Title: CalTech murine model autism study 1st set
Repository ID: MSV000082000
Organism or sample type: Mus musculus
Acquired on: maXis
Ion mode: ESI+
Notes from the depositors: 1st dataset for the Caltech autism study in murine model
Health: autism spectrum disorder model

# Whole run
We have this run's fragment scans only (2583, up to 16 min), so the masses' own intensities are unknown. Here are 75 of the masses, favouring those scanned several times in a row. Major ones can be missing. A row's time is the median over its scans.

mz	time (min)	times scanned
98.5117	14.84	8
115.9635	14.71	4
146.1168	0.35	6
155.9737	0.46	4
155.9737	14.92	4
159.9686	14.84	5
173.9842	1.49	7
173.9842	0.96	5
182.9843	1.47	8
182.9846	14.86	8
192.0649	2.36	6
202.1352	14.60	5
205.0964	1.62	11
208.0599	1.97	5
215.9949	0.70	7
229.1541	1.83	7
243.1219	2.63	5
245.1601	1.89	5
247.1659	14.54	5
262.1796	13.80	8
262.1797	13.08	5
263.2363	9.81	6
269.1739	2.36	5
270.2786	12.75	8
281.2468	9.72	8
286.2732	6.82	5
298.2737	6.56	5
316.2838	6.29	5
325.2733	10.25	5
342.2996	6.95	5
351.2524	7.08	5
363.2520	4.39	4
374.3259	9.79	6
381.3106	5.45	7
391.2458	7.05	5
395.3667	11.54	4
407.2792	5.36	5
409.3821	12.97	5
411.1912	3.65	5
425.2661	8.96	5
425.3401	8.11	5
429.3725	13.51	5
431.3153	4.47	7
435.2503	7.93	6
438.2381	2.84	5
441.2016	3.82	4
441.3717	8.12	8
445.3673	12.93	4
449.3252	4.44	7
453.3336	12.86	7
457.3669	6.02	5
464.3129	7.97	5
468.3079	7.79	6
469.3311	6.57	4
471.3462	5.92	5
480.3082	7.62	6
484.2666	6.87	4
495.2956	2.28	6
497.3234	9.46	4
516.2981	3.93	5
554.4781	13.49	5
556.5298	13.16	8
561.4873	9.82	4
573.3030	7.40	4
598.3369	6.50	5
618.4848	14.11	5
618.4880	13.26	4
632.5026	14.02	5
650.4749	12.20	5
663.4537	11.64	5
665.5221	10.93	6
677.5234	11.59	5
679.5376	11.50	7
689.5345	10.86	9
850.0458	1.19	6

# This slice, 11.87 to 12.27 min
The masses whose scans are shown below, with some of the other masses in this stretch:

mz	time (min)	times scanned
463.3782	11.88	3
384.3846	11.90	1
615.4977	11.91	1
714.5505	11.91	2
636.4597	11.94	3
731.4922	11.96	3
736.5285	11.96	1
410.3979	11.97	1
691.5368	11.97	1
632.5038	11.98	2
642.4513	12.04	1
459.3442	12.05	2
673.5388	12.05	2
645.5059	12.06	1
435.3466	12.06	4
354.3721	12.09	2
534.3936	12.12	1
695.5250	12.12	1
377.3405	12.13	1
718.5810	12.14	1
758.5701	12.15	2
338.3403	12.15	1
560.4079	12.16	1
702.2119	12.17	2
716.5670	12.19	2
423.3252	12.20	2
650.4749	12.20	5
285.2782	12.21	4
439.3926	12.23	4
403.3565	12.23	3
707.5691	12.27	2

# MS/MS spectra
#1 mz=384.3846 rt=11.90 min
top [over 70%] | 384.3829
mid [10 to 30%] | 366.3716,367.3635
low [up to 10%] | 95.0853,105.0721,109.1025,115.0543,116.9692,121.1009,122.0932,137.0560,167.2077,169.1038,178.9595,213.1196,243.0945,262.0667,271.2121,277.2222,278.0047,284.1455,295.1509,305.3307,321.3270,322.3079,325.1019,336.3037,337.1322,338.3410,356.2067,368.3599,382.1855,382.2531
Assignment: Neutral losses: C2H6O to 338.3410. Fragments with one fitting formula: 121.1009 C9H13+, 115.0543 C9H7+, 95.0853 C7H11+.

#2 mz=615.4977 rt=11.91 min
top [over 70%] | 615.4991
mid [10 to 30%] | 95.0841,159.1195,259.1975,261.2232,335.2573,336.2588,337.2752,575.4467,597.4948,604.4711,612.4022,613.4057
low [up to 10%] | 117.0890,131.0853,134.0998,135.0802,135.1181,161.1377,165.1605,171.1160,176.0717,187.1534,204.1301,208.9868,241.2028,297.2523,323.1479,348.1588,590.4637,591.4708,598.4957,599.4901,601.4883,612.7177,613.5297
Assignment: Tentative composition C39H67O5+.

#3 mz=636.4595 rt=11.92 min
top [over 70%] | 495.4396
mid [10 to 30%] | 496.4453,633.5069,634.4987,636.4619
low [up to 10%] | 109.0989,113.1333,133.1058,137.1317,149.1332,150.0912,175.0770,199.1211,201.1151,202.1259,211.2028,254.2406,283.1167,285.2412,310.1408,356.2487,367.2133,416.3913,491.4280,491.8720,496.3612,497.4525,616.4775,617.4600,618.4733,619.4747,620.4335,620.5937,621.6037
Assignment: Fragments are those of a phosphatidylethanolamine. Mass fits PE 28:0, C33H66NO8P, as [M+H]+.
Fragment ions: 636.4619 = precursor; 495.4396 = C31H59O4+; 310.1408 = C12H25NO6P+

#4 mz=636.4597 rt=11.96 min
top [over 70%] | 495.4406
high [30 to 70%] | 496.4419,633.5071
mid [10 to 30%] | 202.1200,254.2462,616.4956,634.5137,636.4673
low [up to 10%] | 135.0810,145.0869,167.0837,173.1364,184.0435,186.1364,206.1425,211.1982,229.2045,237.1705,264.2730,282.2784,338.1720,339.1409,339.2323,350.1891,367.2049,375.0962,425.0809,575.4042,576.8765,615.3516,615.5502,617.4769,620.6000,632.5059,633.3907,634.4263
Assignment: Fragments are those of a phosphatidylethanolamine. Mass fits PE 28:0, C33H66NO8P, as [M+H]+.
Fragment ions: 575.4042 = C31H60O7P+ (C2H7NO lost); 338.1720 = C14H29NO6P+; 282.2784 = C18H36NO+; 254.2462 = C16H32NO+

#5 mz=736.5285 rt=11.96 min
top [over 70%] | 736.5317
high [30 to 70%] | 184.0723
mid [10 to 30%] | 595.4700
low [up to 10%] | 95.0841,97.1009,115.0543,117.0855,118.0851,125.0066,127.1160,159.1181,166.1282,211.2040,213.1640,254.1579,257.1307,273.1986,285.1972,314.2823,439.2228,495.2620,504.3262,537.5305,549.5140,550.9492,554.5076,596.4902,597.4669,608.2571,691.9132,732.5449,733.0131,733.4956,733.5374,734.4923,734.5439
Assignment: [M+H]+ of PC O-34:6, C42H74NO7P (rule-based lipid annotation).
Fragment ions: 736.5317 = precursor; 595.4700 = C39H63O4+; 439.2228 = C23H36O6P+; 314.2823 = C22H36N+; 257.1307 = C20H17+; 211.2040 = C14H27O+; 184.0723 = C5H15NO4P+; 118.0851 = C5H12NO2+; 115.0543 = C9H7+; 97.1009 = C7H13+; 95.0841 = C7H11+

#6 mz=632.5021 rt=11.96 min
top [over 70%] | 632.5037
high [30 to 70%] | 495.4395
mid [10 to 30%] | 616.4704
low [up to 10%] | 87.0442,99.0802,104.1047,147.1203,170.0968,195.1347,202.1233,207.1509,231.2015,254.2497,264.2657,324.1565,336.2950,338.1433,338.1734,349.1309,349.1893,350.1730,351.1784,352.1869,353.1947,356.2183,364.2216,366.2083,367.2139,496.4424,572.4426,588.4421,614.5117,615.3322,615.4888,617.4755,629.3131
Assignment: Fragments with one fitting formula: 99.0802 C6H11O+, 87.0442 C4H7O2+.

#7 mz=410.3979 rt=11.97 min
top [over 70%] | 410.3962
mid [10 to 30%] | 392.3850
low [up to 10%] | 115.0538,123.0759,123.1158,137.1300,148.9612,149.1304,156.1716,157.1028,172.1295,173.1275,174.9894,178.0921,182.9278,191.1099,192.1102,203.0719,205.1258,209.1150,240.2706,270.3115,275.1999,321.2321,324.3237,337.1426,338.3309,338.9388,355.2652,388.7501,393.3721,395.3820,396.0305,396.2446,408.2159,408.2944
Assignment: Tentative composition C26H52NO2+.

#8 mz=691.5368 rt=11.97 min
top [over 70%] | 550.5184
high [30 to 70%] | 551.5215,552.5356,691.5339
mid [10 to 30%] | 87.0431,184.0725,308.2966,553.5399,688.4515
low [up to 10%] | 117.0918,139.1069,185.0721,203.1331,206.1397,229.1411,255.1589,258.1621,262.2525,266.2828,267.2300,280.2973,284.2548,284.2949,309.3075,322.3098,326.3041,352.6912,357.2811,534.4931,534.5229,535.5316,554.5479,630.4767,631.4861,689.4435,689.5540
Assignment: Tentative composition C37H76N2O7P+. Confidence 0.59.
Fragment ions: 691.5339 = precursor; 554.5479 = C35H72NO3+; 550.5184 = C35H68NO3+; 534.5229 = C35H68NO2+; 326.3041 = C20H40NO2+; 322.3098 = C21H40NO+; 267.2300 = C17H31O2+; 266.2828 = C18H36N+; 184.0725 = C5H15NO4P+; 87.0431 = C4H7O2+

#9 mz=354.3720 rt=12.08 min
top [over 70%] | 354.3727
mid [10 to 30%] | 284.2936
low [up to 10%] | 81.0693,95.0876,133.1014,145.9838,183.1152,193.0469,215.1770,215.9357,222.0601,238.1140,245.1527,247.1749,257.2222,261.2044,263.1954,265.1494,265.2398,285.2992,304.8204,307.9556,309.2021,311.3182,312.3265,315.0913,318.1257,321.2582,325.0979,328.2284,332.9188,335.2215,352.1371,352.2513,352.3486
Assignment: Tentative composition C23H48NO+. Confidence 0.62.
Fragment ions: 354.3727 = precursor; 284.2936 = C18H38NO+ (C5H10 lost); 81.0693 = C6H9+

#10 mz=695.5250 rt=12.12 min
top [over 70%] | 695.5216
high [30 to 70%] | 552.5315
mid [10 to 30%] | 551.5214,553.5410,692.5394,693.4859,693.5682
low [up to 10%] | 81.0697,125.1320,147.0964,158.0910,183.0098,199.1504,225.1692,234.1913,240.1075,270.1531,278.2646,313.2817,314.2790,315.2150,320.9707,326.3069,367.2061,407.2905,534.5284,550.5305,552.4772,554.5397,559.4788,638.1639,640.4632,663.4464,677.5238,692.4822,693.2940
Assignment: Fragments with one fitting formula: 125.1320 C9H17+, 81.0697 C6H9+.

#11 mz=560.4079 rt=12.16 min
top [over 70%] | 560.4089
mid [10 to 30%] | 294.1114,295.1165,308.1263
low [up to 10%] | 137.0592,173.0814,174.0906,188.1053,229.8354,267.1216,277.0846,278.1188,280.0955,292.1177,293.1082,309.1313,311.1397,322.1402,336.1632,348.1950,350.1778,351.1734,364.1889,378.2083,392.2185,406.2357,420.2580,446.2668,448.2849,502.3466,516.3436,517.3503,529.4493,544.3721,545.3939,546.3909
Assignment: Fragments with one fitting formula: 173.0814 C9H9N4+, 137.0592 C8H9O2+.

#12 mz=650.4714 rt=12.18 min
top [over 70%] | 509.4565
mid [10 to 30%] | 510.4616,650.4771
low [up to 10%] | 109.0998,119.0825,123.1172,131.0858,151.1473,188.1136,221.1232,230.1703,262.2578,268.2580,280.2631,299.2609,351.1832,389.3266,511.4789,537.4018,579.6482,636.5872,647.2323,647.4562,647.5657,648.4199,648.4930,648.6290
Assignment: [M+H]+ of PE 29:0, C34H68NO8P (rule-based lipid annotation).
Fragment ions: 650.4771 = precursor; 280.2631 = C18H34NO+; 123.1172 = C9H15+

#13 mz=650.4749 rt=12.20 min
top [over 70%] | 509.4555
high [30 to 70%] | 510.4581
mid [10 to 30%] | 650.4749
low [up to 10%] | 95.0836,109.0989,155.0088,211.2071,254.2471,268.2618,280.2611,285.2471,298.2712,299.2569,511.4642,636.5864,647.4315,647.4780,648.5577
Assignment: Lipid: PE 29:0 (C34H68NO8P, [M+H]+).
Fragment ions: 650.4749 = precursor; 509.4555 = C32H61O4+

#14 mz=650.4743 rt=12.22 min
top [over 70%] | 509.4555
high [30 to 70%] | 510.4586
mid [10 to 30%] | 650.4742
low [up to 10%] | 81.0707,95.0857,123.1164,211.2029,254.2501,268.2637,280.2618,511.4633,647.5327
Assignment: Level 3: PE 29:0 | C34H68NO8P | [M+H]+.
Fragment ions: 650.4742 = precursor; 509.4555 = C32H61O4+

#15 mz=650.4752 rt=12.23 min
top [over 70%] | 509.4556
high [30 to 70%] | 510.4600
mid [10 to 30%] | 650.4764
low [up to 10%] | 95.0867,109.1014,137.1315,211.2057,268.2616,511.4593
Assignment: Lipid: PE 29:0 (C34H68NO8P, [M+H]+).
Fragment ions: 650.4764 = precursor; 509.4556 = C32H61O4+; 268.2616 = C17H34NO+; 211.2057 = C14H27O+

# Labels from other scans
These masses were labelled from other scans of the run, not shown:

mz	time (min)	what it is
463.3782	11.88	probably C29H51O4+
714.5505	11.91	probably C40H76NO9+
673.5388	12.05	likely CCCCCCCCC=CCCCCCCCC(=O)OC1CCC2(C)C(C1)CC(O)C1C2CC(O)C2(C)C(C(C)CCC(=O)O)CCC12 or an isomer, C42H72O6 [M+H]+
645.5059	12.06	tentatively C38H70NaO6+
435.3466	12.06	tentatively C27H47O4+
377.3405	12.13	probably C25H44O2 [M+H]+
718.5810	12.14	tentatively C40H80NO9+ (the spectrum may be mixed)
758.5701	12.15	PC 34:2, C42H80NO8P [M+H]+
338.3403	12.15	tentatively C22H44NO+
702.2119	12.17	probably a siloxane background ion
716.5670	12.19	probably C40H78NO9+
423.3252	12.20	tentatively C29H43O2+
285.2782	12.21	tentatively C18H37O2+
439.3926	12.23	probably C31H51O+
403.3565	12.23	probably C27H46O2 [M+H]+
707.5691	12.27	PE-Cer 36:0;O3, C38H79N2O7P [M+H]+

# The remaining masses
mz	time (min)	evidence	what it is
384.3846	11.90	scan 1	unknown
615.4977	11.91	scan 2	tentatively C39H67O5+
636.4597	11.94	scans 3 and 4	PE 28:0, C33H66NO8P [M+H]+
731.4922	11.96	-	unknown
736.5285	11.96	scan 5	PC O-34:6, C42H74NO7P [M+H]+
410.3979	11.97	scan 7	tentatively C26H52NO2+
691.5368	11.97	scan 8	tentatively C37H76N2O7P+
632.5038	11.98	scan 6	unknown
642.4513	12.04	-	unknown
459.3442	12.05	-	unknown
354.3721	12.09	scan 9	tentatively C23H48NO+
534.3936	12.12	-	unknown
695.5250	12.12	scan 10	unknown
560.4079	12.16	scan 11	unknown
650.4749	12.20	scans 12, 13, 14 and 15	PE 29:0, C34H68NO8P [M+H]+